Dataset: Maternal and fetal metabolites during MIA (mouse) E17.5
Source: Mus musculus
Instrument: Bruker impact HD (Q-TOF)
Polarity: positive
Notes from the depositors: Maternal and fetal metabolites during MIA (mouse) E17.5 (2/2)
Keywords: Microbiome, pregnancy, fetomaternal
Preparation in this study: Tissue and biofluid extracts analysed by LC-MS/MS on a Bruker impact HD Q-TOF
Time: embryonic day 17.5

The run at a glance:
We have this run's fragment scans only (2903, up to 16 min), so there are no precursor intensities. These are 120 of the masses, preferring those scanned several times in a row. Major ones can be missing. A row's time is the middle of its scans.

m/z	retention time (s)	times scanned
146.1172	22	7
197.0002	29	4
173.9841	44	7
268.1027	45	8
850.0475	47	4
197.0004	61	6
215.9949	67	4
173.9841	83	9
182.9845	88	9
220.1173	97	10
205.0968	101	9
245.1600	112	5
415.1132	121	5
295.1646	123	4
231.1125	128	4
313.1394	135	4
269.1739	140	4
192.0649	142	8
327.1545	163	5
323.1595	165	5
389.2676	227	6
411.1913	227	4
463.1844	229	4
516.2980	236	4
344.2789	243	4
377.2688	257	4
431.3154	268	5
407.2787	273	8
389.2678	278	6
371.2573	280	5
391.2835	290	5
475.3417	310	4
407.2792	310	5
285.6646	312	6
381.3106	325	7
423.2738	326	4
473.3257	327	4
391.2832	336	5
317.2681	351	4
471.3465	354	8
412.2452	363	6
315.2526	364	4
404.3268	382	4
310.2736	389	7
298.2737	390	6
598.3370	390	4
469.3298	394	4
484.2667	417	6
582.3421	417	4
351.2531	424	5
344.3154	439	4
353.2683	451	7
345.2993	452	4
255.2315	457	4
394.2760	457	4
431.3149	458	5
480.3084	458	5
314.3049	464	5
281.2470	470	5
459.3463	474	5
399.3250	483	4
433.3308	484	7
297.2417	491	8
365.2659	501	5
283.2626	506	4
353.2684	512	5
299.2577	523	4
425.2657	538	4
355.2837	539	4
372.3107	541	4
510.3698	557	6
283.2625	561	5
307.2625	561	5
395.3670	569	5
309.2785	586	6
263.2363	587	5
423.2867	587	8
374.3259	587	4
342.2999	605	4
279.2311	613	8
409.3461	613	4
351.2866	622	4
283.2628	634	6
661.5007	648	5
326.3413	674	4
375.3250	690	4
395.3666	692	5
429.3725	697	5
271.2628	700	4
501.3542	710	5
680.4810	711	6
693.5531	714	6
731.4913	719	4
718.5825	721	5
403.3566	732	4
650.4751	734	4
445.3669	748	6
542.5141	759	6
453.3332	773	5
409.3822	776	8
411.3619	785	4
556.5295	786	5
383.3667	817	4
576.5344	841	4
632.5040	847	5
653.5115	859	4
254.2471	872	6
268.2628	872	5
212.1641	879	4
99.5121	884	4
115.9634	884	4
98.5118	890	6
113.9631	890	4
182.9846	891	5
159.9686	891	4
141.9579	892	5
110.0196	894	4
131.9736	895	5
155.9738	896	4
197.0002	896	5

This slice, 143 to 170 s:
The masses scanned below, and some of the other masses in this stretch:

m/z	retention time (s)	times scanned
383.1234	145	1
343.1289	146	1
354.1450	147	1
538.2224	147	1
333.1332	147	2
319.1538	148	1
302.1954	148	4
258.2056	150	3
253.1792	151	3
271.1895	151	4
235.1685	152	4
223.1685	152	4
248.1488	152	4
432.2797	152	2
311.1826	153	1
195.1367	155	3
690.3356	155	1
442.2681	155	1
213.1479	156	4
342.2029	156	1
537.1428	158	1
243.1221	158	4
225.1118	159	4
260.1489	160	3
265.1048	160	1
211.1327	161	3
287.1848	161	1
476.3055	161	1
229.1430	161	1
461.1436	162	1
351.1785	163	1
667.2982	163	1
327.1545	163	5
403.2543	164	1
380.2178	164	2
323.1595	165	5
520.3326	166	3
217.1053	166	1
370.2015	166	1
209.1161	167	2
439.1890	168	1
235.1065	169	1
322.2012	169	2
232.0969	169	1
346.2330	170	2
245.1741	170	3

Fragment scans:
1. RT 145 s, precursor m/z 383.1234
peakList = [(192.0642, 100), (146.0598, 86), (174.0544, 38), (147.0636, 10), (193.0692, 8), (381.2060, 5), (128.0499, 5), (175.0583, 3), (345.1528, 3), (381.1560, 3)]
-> Composition C20H19N2O6+; not identified further. Estimated probability 0.94.
Peak formulas, by exact mass: 192.0642 C10H10NO3+ loss of C10H9NO3; 174.0544 C10H8NO2+; 146.0598 C9H8NO+; 128.0499 C9H6N+

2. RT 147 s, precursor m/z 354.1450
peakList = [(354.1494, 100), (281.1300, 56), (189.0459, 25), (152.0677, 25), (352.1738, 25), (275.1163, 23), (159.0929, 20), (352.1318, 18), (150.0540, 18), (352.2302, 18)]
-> Unknown.

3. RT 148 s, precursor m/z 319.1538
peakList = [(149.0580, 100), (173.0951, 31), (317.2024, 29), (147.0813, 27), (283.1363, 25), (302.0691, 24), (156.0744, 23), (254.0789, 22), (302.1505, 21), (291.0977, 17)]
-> Tentative composition C18H23O5+. Some main peaks are unassigned, so the spectrum may be mixed.

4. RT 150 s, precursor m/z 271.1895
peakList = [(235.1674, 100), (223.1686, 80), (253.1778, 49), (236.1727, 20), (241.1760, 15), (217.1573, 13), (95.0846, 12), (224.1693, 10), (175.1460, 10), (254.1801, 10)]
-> Ion C15H27O4+, likely [M+H]+ of C15H26O4; structure open. Estimated probability 0.81.
Peak formulas, by exact mass: 253.1778 C15H25O3+ loss of H2O; 235.1674 C15H23O2+ loss of 2 H2O; 223.1686 C14H23O2+ loss of CH4O2; 217.1573 C15H21O+ loss of 3 H2O; 95.0846 C7H11+ loss of C8H16O4

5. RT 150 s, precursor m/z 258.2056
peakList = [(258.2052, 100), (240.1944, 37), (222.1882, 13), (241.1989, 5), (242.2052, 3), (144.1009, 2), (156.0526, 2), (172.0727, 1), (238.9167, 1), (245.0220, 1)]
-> Ion C14H28NO3+, likely [M+H]+ of C14H27NO3; structure open. This scan alone may not settle the call. Estimated probability 0.76.
Peak formulas, by exact mass: 258.2052 C14H28NO3+ (precursor); 240.1944 C14H26NO2+ loss of H2O; 144.1009 C7H14NO2+ loss of C7H14O

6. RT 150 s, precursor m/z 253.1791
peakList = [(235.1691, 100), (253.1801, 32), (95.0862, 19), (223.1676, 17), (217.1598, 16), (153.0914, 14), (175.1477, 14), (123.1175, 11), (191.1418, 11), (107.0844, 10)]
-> Appears at about the same time as scan 4, and the two masses fit one molecule, C15H26O4, as [M+H]+ there and [M+H-H2O]+ here. The ion is then C15H25O3+.
Peak formulas, by exact mass: 253.1801 C15H25O3+ (precursor); 235.1691 C15H23O2+ loss of H2O; 223.1676 C14H23O2+ loss of CH2O; 191.1418 C13H19O+ loss of C2H6O2; 175.1477 C13H19+ loss of C2H6O3; 107.0844 C8H11+ loss of C7H14O3

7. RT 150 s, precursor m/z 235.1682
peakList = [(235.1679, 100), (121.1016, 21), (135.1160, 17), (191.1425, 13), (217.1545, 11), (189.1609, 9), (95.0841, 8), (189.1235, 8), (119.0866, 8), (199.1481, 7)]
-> Composition C15H23O2+; not identified further.

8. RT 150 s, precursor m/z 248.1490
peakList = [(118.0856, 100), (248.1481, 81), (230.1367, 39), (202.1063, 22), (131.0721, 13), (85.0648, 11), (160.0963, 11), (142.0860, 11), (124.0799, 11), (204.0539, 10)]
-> Composition C11H22NO5+; not identified further. Estimated probability 0.94.
Peak formulas, by exact mass: 248.1481 C11H22NO5+ (precursor); 230.1367 C11H20NO4+ loss of H2O; 202.1063 C9H16NO4+ loss of C2H6O; 160.0963 C7H14NO3+ loss of C4H8O2; 142.0860 C7H12NO2+ loss of C4H10O3; 131.0721 C9H9N+•; 118.0856 C5H12NO2+ loss of C6H10O3; 85.0648 C5H9O+ loss of C6H13NO4
Candidates for C11H21NO5 [M+H]+, with the chance of each: 2-[[(5R)-5,6-dihydroxyhexanoyl]amino]-3-methylbutanoic acid, CC(C)C(NC(=O)CCCC(O)CO)C(=O)O, p=0.19; CC(C)(CO)C(O)C(=O)NCCC(=O)CCO, p=0.12; CCOC(=O)CCNC(=O)C(O)C(C)(C)CO, p=0.10; none of these, p=0.59

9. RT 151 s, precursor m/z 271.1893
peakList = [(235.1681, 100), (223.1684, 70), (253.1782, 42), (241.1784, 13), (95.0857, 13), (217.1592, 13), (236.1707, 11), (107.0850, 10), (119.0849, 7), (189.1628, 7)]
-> Ion C15H27O4+, likely [M+H]+ of C15H26O4; structure open. Estimated probability 0.82.
Peak formulas, by exact mass: 253.1782 C15H25O3+ loss of H2O; 241.1784 C14H25O3+ loss of CH2O; 235.1681 C15H23O2+ loss of 2 H2O; 223.1684 C14H23O2+ loss of CH4O2; 189.1628 C14H21+; 119.0849 C9H11+; 107.0850 C8H11+ loss of C7H16O4; 95.0857 C7H11+ loss of C8H16O4

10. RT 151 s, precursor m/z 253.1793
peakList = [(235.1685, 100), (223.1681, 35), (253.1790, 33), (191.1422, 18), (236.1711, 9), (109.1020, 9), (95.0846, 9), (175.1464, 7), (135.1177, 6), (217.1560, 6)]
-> Appears at about the same time as scan 4, and together they fit one molecule, C15H26O4, as [M+H]+ there and [M+H-H2O]+ here. That would make the ion C15H25O3+.
Peak formulas, by exact mass: 253.1790 C15H25O3+ (precursor); 235.1685 C15H23O2+ loss of H2O; 223.1681 C14H23O2+ loss of CH2O; 191.1422 C13H19O+ loss of C2H6O2; 95.0846 C7H11+ loss of C8H14O3

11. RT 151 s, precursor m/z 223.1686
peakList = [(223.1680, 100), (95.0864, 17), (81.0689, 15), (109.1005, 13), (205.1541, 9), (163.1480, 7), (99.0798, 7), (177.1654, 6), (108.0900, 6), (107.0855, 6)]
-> Composition C14H23O2+; not identified further.

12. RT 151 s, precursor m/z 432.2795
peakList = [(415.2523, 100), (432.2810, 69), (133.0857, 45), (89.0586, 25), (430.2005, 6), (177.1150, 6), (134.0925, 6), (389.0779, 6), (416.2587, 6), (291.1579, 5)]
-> Mass differences fit NH3 to 415.2523. By mass alone: 133.0857 C6H13O3+, 89.0586 C4H9O2+.

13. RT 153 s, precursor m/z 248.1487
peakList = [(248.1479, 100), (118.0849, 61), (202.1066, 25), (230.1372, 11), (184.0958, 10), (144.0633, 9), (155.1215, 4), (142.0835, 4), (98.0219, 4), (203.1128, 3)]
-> Composition C11H22NO5+; not identified further. This scan alone may not settle the call. Estimated probability 0.93.
Peak formulas, by exact mass: 248.1479 C11H22NO5+ (precursor); 230.1372 C11H20NO4+ loss of H2O; 202.1066 C9H16NO4+ loss of C2H6O; 184.0958 C9H14NO3+; 118.0849 C5H12NO2+ loss of C6H10O3

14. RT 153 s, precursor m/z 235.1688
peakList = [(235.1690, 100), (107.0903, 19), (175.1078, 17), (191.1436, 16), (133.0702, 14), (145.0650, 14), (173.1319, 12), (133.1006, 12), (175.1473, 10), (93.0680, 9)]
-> Tentative composition C15H23O2+.

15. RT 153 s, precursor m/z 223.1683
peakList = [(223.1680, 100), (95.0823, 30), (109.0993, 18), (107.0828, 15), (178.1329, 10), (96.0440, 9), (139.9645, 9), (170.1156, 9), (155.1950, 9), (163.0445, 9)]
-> Composition C14H23O2+; not identified further. This scan alone may not settle the call.

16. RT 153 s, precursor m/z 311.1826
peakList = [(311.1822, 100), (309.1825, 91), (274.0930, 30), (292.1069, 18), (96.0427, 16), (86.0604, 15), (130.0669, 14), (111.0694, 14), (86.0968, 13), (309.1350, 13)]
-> By mass alone: 86.0968 C5H12N+, 86.0604 C4H8NO+.

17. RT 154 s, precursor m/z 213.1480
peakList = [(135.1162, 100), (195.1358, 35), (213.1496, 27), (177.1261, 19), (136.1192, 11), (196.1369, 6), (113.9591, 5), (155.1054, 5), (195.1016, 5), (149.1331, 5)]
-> Ion C12H21O3+, likely [M+H]+ of C12H20O3; structure open. This scan alone may not settle the call. Estimated probability 0.91.
Peak formulas, by exact mass: 213.1496 C12H21O3+ (precursor); 177.1261 C12H17O+ loss of 2 H2O; 155.1054 C9H15O2+ loss of C3H6O; 135.1162 C10H15+ loss of C2H6O3
Candidates for C12H20O3 [M+H]+, with the chance of each: cucurbic acid, CCC=CCC1C(O)CCC1CC(=O)O, p=0.44; CCC=CCC1CCC(O)C1CC(=O)O, p=0.04; CCCCCC12OC(=O)CC1CCC2O, p=0.03; none of these, p=0.49

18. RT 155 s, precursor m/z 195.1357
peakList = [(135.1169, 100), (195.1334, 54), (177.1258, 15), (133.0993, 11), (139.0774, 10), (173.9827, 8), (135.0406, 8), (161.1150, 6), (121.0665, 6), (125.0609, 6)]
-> Appears at about the same time as scan 17, and the two masses fit one molecule, C12H20O3, as [M+H]+ there and [M+H-H2O]+ here. Going by this scan only: Tentative composition C10H20NaO2+. Estimated probability 0.68.
Peak formulas, by exact mass: 195.1334 C10H20NaO2+ (precursor); 135.1169 C10H15+
Candidates for C10H20O2 [M+Na]+, with the chance of each: Isobutyl hexanoate, CCCCCC(=O)OCC(C)C, p=0.25; 2-Ethylhexyl acetate, CCCCC(CC)COC(C)=O, p=0.08; Isoamyl valerate, CCCCC(=O)OCCC(C)C, p=0.05; Hexyl butyrate, CCCCCCOC(=O)CCC, p=0.04; CCCCCC(CC)OC(C)=O, p=0.04; none of these, p=0.54

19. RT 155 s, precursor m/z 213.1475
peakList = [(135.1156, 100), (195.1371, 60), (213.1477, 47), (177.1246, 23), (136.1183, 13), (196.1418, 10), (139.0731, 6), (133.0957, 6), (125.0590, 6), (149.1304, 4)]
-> Tentative composition C12H21O3+. This scan alone may not settle the call. Estimated probability 0.77.
Peak formulas, by exact mass: 213.1477 C12H21O3+ (precursor); 195.1371 C12H19O2+ loss of H2O; 135.1156 C10H15+ loss of C2H6O3; 125.0590 C7H9O2+ loss of C5H12O

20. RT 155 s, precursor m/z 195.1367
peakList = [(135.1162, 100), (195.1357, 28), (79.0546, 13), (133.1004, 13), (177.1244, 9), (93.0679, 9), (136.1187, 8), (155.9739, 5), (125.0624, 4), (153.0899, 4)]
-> Elutes with scan 17, and the two masses fit one molecule, C12H20O3, as [M+H]+ there and [M+H-H2O]+ here. That would make the ion C12H19O2+.
Peak formulas, by exact mass: 195.1357 C12H19O2+ (precursor); 135.1162 C10H15+ loss of C2H4O2; 133.1004 C10H13+ loss of C2H6O2; 79.0546 C6H7+ loss of C6H12O2

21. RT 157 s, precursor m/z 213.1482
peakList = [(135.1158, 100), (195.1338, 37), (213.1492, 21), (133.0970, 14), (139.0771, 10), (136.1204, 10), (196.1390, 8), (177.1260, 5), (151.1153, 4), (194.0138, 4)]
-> Ion C12H21O3+, likely [M+H]+ of C12H20O3; structure open. This scan alone may not settle the call. Estimated probability 0.91.
Peak formulas, by exact mass: 213.1492 C12H21O3+ (precursor); 177.1260 C12H17O+ loss of 2 H2O; 135.1158 C10H15+ loss of C2H6O3
Candidates for C12H20O3 [M+H]+, with the chance of each: cucurbic acid, CCC=CCC1C(O)CCC1CC(=O)O, p=0.44; CCC=CCC1CCC(O)C1CC(=O)O, p=0.04; CCCCCC12OC(=O)CC1CCC2O, p=0.03; none of these, p=0.49

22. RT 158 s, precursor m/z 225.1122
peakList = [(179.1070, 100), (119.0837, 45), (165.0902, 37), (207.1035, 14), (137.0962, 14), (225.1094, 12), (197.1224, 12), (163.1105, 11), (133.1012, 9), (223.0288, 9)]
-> Composition C12H17O4+; not identified further. Another ion of the same compound would help confirm this.

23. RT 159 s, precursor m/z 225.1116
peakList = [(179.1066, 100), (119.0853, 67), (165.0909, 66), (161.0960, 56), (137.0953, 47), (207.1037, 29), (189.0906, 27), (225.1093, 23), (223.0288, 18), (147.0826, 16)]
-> Ion C12H17O4+, likely [M+H]+ of C12H16O4; structure open. Estimated probability 0.81.
Peak formulas, by exact mass: 225.1093 C12H17O4+ (precursor); 189.0906 C12H13O2+ loss of 2 H2O; 179.1066 C11H15O2+ loss of CH2O2; 165.0909 C10H13O2+ loss of C2H4O2; 161.0960 C11H13O+ loss of CH2O2 + H2O; 137.0953 C9H13O+ loss of C3H4O3; 119.0853 C9H11+ loss of C3H6O4

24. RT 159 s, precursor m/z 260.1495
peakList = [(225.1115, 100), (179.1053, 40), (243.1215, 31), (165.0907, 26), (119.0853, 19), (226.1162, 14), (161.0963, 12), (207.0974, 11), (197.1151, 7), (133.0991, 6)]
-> Composition C12H22NO5+; not identified further. This scan alone may not settle the call. Estimated probability 0.97.
Peak formulas, by exact mass: 243.1215 C12H19O5+ loss of NH3; 225.1115 C12H17O4+ loss of H2O + NH3; 179.1053 C11H15O2+; 165.0907 C10H13O2+; 161.0963 C11H13O+; 119.0853 C9H11+

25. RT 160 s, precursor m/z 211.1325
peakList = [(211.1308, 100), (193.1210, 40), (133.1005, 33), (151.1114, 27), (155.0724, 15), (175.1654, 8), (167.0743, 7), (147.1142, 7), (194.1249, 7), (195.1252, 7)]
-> Composition C12H19O3+; not identified further. Estimated probability 1.00.
Peak formulas, by exact mass: 211.1308 C12H19O3+ (precursor); 193.1210 C12H17O2+ loss of H2O; 151.1114 C10H15O+ loss of C2H4O2; 133.1005 C10H13+ loss of C2H6O3
Candidates for C12H18O3 [M+H]+, with the chance of each: Jasmonic acid, CCC=CCC1C(=O)CCC1CC(=O)O, p=0.06; C=C1C(O)CC2C(OC(C)=O)C1C2(C)C, p=0.04; none of these, p=0.90

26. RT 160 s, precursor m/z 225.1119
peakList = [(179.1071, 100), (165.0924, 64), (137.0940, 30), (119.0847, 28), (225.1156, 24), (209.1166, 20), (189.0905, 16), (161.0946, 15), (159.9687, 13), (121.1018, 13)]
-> Composition C12H17O4+; not identified further. Another ion of the same compound would help confirm this.

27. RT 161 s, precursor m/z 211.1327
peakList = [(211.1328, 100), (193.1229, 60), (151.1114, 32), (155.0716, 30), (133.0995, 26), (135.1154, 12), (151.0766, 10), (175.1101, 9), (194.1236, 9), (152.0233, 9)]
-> Composition C12H19O3+; not identified further.

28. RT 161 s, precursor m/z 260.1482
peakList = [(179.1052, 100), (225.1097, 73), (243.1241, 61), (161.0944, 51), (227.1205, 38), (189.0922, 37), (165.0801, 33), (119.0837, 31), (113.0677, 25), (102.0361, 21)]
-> Tentative composition C12H22NO5+. Some main peaks are unassigned, so the spectrum may be mixed.

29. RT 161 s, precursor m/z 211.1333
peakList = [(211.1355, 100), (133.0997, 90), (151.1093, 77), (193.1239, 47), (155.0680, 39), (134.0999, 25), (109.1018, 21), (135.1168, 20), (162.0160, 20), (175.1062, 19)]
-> By mass alone: 135.1168 C10H15+.

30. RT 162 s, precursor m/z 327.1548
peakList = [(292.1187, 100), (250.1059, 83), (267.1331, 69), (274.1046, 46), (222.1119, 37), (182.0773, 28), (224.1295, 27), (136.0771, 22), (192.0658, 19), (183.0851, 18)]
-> Composition C15H23N2O6+; not identified further. This scan alone may not settle the call.

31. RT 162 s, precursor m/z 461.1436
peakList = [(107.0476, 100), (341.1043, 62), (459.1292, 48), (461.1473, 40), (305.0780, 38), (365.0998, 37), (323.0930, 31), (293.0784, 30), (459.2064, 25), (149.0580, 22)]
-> Unknown.

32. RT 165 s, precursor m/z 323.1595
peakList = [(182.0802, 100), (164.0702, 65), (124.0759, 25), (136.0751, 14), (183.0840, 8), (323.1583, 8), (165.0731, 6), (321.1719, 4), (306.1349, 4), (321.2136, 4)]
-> Tentative composition C16H23N2O5+. Estimated probability 0.51.
Peak formulas, by exact mass: 323.1583 C16H23N2O5+ (precursor); 182.0802 C9H12NO3+ loss of C7H11NO2; 164.0702 C9H10NO2+ loss of C7H13NO3; 136.0751 C8H10NO+ loss of C8H13NO4; 124.0759 C7H10NO+ loss of C9H13NO4

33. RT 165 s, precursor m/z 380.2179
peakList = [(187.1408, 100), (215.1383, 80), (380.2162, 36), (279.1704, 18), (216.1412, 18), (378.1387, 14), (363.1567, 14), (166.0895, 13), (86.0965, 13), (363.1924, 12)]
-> Ion C19H30N3O5+, likely [M+H]+ of C19H29N3O5; structure open.

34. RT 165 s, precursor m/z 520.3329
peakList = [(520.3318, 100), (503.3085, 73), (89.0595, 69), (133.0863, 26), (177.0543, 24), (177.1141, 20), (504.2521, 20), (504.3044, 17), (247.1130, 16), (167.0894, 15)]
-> Tentative composition C22H50NO12+.

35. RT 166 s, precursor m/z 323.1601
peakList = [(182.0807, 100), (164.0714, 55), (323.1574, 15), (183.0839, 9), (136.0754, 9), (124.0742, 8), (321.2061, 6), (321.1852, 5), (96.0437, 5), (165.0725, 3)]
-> Tentative composition C16H23N2O5+. The call may need more than this one scan. Estimated probability 0.64.
Peak formulas, by exact mass: 323.1574 C16H23N2O5+ (precursor); 182.0807 C9H12NO3+ loss of C7H11NO2; 136.0754 C8H10NO+ loss of C8H13NO4; 96.0437 C5H6NO+

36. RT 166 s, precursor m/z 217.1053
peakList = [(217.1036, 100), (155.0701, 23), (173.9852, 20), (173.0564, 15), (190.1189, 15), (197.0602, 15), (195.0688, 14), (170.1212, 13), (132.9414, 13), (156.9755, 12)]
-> By mass alone: 155.0701 C8H11O3+.

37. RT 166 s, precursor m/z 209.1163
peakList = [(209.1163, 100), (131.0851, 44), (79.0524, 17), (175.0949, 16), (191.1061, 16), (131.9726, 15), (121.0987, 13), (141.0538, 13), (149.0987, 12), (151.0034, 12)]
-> Tentative composition C12H17O3+.

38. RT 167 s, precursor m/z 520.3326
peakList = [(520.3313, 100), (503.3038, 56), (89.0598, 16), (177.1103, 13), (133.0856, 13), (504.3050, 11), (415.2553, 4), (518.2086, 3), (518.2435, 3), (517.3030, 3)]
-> Likely undecaethylene glycol, OCCOCCOCCOCCOCCOCCOCCOCCOCCOCCOCCO (C22H46O12, [M+NH4]+). This scan alone may not settle the call. Estimated probability 0.78.
Peak formulas, by exact mass: 520.3313 C22H50NO12+ (precursor); 503.3038 C22H47O12+ loss of NH3; 133.0856 C6H13O3+ (*CCOCCOCCO); 89.0598 C4H9O2+ (*CCOCCO)
Candidates for C22H46O12 [M+NH4]+, with the chance of each: undecaethylene glycol, OCCOCCOCCOCCOCCOCCOCCOCCOCCOCCOCCO, p=0.78; none of these, p=0.22

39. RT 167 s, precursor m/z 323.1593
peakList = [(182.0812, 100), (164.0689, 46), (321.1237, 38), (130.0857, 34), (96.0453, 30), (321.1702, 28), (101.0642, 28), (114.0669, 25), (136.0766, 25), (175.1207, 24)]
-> Tentative composition C16H23N2O5+.

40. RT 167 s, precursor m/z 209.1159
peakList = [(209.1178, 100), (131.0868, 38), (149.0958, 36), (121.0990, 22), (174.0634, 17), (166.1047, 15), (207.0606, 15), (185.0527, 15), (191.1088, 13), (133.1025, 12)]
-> Tentative composition C12H17O3+. This scan alone may not settle the call.

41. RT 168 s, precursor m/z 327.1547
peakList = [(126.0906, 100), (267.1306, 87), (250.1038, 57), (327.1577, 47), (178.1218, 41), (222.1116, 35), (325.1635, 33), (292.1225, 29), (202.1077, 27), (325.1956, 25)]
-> Composition C15H23N2O6+; not identified further. This scan alone may not settle the call.

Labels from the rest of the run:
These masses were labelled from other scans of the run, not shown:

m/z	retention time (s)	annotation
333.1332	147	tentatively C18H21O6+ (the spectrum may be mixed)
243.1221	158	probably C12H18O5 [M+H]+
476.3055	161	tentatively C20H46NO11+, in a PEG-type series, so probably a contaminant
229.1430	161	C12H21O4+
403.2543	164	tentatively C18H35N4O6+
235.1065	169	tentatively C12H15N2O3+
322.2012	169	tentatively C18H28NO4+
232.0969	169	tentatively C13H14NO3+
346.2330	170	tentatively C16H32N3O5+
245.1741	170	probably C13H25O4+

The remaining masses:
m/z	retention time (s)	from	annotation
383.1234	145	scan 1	C20H19N2O6+
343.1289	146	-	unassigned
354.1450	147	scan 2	unassigned
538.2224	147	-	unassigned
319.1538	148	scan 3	tentatively C18H23O5+ (the spectrum may be mixed)
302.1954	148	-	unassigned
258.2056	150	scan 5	probably C14H27NO3 [M+H]+
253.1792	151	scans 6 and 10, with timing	probably [M+H-H2O]+ of the molecule that gives 271.1895 (C15H26O4)
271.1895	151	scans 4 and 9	probably C15H26O4 [M+H]+
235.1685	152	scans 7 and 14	probably C15H23O2+
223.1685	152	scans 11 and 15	probably C14H23O2+
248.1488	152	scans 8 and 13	C11H22NO5+
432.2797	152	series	likely a PEG-type polymer or detergent, in a series with steps of C2H4O
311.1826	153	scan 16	unassigned
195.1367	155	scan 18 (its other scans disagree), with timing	tentatively C10H20NaO2+, though it may just be [M+H-H2O]+ of the molecule that gives 213.1479 (C12H20O3)
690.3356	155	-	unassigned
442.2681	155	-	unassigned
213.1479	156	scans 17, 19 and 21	probably C12H20O3 [M+H]+
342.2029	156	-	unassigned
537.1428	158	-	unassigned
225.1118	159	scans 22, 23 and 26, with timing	probably [M+H-H2O]+ of the molecule that gives 243.1221 (C12H18O5)
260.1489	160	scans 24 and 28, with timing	probably [M+NH4]+ of the molecule that gives 243.1221 (C12H18O5)
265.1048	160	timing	probably [M+Na]+ of the molecule that gives 243.1221 (C12H18O5)
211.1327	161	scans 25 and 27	C12H19O3+
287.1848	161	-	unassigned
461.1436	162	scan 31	unassigned
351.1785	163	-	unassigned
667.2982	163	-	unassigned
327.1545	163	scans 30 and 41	probably C15H23N2O6+
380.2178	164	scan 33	probably C19H29N3O5 [M+H]+
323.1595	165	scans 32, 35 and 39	tentatively C16H23N2O5+
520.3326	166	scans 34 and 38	likely undecaethylene glycol, C22H46O12 [M+NH4]+, usually a lab contaminant
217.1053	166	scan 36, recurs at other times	unassigned (perhaps background, or a peak's tail)
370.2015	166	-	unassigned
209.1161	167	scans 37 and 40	tentatively C12H17O3+
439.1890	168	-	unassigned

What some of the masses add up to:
- At 151 s, 2 masses probably come from one molecule, C15H26O4: 271.1895 [M+H]+ and 253.1792 [M+H-H2O]+.
- At 158 s, 4 masses probably come from one molecule, C12H18O5: 243.1221 [M+H]+, 265.1048 [M+Na]+, 260.1489 [M+NH4]+ and 225.1118 [M+H-H2O]+.